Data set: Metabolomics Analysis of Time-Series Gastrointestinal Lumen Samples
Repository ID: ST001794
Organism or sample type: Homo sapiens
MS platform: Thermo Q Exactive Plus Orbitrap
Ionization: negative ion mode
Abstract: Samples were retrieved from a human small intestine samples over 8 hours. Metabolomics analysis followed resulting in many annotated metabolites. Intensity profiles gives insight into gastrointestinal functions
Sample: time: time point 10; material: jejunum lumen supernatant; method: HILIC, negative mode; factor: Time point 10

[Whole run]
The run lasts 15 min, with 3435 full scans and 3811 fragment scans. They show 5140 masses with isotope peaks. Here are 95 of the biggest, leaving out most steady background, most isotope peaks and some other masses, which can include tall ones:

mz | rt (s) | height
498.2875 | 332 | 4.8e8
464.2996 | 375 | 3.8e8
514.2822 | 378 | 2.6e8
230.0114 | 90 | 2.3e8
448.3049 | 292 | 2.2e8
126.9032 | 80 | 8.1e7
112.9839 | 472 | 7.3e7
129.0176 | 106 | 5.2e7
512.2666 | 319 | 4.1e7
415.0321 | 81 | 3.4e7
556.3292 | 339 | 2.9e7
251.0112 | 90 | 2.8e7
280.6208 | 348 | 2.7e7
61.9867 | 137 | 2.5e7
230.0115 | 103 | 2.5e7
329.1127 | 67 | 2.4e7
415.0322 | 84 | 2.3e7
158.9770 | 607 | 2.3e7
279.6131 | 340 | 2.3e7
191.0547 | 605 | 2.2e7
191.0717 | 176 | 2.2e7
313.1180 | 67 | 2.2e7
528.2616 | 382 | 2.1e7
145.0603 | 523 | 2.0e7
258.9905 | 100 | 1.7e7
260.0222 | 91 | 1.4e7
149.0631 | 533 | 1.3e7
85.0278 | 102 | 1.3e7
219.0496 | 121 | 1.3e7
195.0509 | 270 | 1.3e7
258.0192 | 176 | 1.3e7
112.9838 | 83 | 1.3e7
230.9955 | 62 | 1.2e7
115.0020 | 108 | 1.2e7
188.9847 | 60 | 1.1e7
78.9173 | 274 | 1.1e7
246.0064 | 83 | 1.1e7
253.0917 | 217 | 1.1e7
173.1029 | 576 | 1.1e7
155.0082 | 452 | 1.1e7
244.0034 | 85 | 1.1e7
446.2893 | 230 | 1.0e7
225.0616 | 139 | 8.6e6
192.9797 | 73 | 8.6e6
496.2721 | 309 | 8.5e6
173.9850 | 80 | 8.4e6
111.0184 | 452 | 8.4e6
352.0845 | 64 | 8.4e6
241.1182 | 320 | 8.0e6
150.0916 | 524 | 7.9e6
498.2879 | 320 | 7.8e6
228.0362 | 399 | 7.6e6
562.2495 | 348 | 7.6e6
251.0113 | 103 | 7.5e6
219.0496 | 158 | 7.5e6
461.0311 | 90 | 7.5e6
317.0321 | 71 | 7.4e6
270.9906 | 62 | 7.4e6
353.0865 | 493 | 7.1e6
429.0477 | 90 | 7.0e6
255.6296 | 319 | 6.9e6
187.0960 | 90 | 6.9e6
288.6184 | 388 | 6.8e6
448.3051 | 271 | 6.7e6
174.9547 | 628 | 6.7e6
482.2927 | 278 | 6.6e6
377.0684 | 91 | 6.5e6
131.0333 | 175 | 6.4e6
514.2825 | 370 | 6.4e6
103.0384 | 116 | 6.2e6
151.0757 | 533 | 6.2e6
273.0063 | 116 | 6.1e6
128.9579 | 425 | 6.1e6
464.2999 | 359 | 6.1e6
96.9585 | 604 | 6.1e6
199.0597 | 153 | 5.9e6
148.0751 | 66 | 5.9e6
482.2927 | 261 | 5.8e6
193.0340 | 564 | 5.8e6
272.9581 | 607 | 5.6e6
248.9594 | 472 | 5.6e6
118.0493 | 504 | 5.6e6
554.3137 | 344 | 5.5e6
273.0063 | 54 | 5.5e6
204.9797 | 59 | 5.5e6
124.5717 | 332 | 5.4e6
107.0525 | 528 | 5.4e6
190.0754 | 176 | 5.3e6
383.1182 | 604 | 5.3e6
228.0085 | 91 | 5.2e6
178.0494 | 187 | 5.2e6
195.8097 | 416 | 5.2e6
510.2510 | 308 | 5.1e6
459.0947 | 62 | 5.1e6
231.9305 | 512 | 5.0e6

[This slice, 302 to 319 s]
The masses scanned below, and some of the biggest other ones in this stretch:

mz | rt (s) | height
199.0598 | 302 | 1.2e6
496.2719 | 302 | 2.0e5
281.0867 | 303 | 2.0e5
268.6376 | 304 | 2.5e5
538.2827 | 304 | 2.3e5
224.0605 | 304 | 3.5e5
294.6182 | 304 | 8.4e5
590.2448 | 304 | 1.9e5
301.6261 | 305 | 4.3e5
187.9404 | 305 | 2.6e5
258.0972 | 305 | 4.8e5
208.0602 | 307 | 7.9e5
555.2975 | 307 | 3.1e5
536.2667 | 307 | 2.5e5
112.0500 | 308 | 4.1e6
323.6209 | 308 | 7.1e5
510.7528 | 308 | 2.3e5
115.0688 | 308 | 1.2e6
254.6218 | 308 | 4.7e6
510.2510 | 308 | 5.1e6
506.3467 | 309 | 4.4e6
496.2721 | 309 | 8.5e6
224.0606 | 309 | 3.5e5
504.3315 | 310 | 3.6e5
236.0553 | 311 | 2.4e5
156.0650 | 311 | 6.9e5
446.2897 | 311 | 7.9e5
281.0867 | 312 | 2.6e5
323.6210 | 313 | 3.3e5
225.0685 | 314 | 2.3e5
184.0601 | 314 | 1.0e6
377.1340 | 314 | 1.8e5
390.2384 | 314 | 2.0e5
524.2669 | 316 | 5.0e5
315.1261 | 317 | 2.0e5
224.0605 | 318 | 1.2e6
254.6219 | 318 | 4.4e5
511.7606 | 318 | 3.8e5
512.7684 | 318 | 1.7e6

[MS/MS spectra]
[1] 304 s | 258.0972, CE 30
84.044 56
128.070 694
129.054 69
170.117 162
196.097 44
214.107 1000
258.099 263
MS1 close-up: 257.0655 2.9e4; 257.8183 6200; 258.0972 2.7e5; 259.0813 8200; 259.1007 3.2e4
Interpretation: Ion formula probably C11H16NO6-.
Assigned peaks: 258.099: C11H16NO6- precursor | 214.107: C10H16NO4- (loss of CO2) | 196.097: C10H14NO3- (loss of CH2O3) | 170.117: C9H16NO2- (loss of C2O4) | 129.054: C6H9O3- (loss of C5H7NO3) | 128.070: C6H10NO2- (loss of C5H6O4)
Possible structures for C11H17NO6 [M-H]- (probability): 2-(oxane-2-carbonylamino)pentanedioic acid, O=C(O)CCC(NC(=O)C1CCCCO1)C(=O)O: 5% | O=C(O)CCC(C(=O)O)N1CCCCC1C(=O)O (in silico): 4% | 2-[(2-methyloxolane-2-carbonyl)amino]pentanedioic acid, CC1(C(=O)NC(CCC(=O)O)C(=O)O)CCCO1: 4% | not listed: 87%

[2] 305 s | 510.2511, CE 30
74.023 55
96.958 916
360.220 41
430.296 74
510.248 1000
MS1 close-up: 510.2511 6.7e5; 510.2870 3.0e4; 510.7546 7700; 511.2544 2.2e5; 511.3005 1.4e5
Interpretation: Ion C26H40NO7S-, likely [M-H]- of C26H41NO7S; structure open. Likely class: Steroids and steroid derivatives.
Assigned peaks: 510.248: C26H40NO7S- precursor | 96.958: HO4S- | 74.023: C2H4NO2-
Possible structures for C26H41NO7S [M-H]- (probability): CC(CCC(=O)NCC(=O)O)C1CCC2C3CC=C4CC(OS(=O)(=O)O)CCC4(C)C3CCC12C: 49% | not listed: 51%

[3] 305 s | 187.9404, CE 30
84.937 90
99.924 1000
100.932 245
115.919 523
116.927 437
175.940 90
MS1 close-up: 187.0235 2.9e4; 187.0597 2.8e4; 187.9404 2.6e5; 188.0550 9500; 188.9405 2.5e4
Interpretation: Reads as inorganic or metal-containing ion.

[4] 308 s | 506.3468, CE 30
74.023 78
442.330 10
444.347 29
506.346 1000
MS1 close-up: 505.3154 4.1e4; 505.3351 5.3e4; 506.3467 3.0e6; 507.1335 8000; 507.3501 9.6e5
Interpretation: Ion C29H48NO6-, likely [M-H]- of C29H49NO6; structure open.
Assigned peaks: 506.346: C29H48NO6- precursor | 444.347: C28H46NO3- (loss of CH2O3) | 442.330: C28H44NO3- (loss of CH2O2 + H2O) | 74.023: C2H4NO2-

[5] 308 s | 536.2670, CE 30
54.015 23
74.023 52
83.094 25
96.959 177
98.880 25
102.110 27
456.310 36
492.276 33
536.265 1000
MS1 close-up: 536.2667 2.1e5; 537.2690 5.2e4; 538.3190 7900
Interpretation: Ion formula probably C28H42NO7S-. A better scan would help confirm this.
Assigned peaks: 536.265: C28H42NO7S- precursor | 492.276: C27H42NO5S- (loss of CO2) | 456.310: C28H42NO4- (loss of SO3) | 96.959: HO4S- | 74.023: C2H4NO2-
Possible structures for C28H43NO7S [M-H]- (probability): CC(C(=O)O)N1CC=C(CCC2C(=COS(=O)(=O)O)CCC3C2(C)CCC2C(C)(C)CCCC23C)C1=O: 10% | not listed: 90%

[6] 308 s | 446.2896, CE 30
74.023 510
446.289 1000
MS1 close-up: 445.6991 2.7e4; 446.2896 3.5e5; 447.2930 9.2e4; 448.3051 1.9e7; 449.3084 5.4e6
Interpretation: Ion C26H40NO5-, likely [M-H]- of C26H41NO5; structure open.
Assigned peaks: 446.289: C26H40NO5- precursor | 74.023: C2H4NO2-
Possible structures for C26H41NO5 [M-H]- (probability): 7-oxo-glycolithocholate, CC(CCC(=O)NCC(=O)O)C1CCC2C3C(=O)CC4CC(O)CCC4(C)C3CCC12C: 15% | CC(CCC(=O)NCC(=O)O)C1CCC2C3CCC4CC(O)CCC4(C)C3CC(=O)C12C (in silico): 7% | not listed: 78%

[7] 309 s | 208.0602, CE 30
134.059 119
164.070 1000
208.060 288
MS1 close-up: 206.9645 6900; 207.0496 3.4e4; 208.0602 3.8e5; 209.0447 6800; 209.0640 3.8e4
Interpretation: Ion C10H10NO4-, likely [M-H]- of C10H11NO4; structure open.
Assigned peaks: 208.060: C10H10NO4- precursor | 164.070: C9H10NO2- (loss of CO2) | 134.059: C8H8NO- (loss of C2H2O3)

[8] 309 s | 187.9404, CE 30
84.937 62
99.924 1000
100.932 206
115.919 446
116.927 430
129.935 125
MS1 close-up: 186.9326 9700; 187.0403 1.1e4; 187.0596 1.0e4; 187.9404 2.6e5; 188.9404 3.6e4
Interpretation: Reads as inorganic or metal-containing ion.

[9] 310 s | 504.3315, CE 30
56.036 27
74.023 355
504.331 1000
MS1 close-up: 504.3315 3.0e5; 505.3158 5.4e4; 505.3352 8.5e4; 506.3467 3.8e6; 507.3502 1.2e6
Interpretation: Ion formula probably C29H46NO6-.
Assigned peaks: 504.331: C29H46NO6- precursor | 74.023: C2H4NO2-

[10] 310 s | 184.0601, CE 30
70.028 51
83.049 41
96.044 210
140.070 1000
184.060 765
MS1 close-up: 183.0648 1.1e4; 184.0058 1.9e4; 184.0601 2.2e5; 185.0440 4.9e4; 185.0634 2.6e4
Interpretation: Ion formula C8H10NO4-; adduct and structure open.
Assigned peaks: 184.060: C8H10NO4- precursor | 140.070: C7H10NO2- (loss of CO2) | 96.044: C5H6NO- (loss of C3H4O3) | 83.049: C5H7O- (loss of C3H3NO3)

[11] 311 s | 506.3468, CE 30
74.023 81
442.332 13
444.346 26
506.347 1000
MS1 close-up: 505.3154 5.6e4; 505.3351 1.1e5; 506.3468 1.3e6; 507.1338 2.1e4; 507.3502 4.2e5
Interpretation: Ion C29H48NO6-, likely [M-H]- of C29H49NO6; structure open. Likely class: Steroids and steroid derivatives.
Assigned peaks: 506.347: C29H48NO6- precursor | 444.346: C28H46NO3- (loss of CH2O3) | 74.023: C2H4NO2-

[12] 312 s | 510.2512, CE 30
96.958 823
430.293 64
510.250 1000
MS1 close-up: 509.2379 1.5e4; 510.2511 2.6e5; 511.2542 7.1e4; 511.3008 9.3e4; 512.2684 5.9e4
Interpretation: Ion C26H40NO7S-, likely [M-H]- of C26H41NO7S; structure open. Likely class: Steroids and steroid derivatives.
Assigned peaks: 510.250: C26H40NO7S- precursor | 430.293: C26H40NO4- (loss of SO3) | 96.958: HO4S-
Possible structures for C26H41NO7S [M-H]- (probability): CC(CCC(=O)NCC(=O)O)C1CCC2C3CC=C4CC(OS(=O)(=O)O)CCC4(C)C3CCC12C: 49% | not listed: 51%

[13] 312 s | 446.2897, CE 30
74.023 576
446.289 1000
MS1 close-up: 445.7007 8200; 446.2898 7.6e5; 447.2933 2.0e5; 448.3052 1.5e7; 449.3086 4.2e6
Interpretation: Ion C26H40NO5-, likely [M-H]- of C26H41NO5; structure open. A better scan would help confirm this.
Assigned peaks: 446.289: C26H40NO5- precursor | 74.023: C2H4NO2-
Possible structures for C26H41NO5 [M-H]- (probability): 7-oxo-glycolithocholate, CC(CCC(=O)NCC(=O)O)C1CCC2C3C(=O)CC4CC(O)CCC4(C)C3CCC12C: 28% | CC(CCC(=O)NCC(=O)O)C1CCC2C3CCC4CC(O)CCC4(C)C3CC(=O)C12C (in silico): 4% | not listed: 68%

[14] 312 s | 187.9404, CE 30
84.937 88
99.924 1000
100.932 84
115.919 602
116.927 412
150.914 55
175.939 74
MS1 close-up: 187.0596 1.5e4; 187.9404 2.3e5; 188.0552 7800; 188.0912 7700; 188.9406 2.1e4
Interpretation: Reads as inorganic or metal-containing ion.

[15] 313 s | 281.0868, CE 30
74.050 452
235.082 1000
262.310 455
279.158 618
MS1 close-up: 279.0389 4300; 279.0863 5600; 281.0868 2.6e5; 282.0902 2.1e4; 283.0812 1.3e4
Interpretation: Ion formula probably C10H17O9-. A better scan would help confirm this. Much of the strong signal is not assigned to this ion.

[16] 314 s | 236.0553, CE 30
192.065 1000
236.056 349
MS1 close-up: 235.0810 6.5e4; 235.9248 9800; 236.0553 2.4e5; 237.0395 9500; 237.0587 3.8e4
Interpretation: Ion C11H10NO5-, likely [M-H]- of C11H11NO5; structure open.
Assigned peaks: 236.056: C11H10NO5- precursor | 192.065: C10H10NO3- (loss of CO2)

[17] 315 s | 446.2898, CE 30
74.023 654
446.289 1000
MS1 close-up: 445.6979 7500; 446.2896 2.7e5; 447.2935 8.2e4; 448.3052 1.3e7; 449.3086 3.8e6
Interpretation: Ion C26H40NO5-, likely [M-H]- of C26H41NO5; structure open. Likely class: Steroids and steroid derivatives.
Assigned peaks: 446.289: C26H40NO5- precursor | 74.023: C2H4NO2-

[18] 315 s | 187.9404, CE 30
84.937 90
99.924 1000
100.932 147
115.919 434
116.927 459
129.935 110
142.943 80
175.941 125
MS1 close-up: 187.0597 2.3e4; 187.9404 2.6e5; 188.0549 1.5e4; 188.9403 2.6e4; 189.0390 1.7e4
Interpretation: Reads as inorganic or metal-containing ion.

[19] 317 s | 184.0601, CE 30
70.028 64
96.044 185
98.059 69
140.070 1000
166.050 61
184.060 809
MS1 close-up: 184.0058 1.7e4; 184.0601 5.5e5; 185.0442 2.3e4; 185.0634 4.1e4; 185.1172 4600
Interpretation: Ion C8H10NO4-, likely [M-H]- of C8H11NO4; structure open.
Assigned peaks: 184.060: C8H10NO4- precursor | 166.050: C8H8NO3- (loss of H2O) | 140.070: C7H10NO2- (loss of CO2) | 98.059: C5H8NO- (loss of C3H2O3) | 96.044: C5H6NO- (loss of C3H4O3)

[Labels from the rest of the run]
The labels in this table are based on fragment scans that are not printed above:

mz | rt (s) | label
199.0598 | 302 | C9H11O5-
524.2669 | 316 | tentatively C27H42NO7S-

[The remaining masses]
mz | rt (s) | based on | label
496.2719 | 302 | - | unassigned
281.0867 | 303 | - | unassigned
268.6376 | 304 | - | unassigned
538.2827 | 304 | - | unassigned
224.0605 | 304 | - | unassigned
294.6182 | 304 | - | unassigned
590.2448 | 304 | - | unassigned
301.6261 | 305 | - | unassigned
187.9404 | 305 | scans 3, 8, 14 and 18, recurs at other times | probably an inorganic or metal-containing ion (perhaps background, or a peak's tail)
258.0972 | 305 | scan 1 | tentatively C11H16NO6-
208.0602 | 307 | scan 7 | probably C10H11NO4 [M-H]-
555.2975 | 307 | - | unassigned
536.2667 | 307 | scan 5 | tentatively C28H42NO7S-
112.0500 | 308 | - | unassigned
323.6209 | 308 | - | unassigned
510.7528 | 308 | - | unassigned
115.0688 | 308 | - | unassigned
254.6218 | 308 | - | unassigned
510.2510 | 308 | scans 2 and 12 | probably C26H41NO7S [M-H]-
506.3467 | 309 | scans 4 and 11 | probably C29H49NO6 [M-H]-
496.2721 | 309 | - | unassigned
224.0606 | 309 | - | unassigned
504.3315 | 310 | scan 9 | tentatively C29H46NO6-
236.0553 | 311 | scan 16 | probably C11H11NO5 [M-H]-
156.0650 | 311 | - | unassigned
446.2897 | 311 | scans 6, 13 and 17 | probably C26H41NO5 [M-H]-
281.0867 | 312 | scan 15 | tentatively C10H17O9- (the spectrum may be mixed)
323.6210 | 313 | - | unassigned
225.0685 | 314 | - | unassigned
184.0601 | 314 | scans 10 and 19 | probably C8H11NO4 [M-H]-
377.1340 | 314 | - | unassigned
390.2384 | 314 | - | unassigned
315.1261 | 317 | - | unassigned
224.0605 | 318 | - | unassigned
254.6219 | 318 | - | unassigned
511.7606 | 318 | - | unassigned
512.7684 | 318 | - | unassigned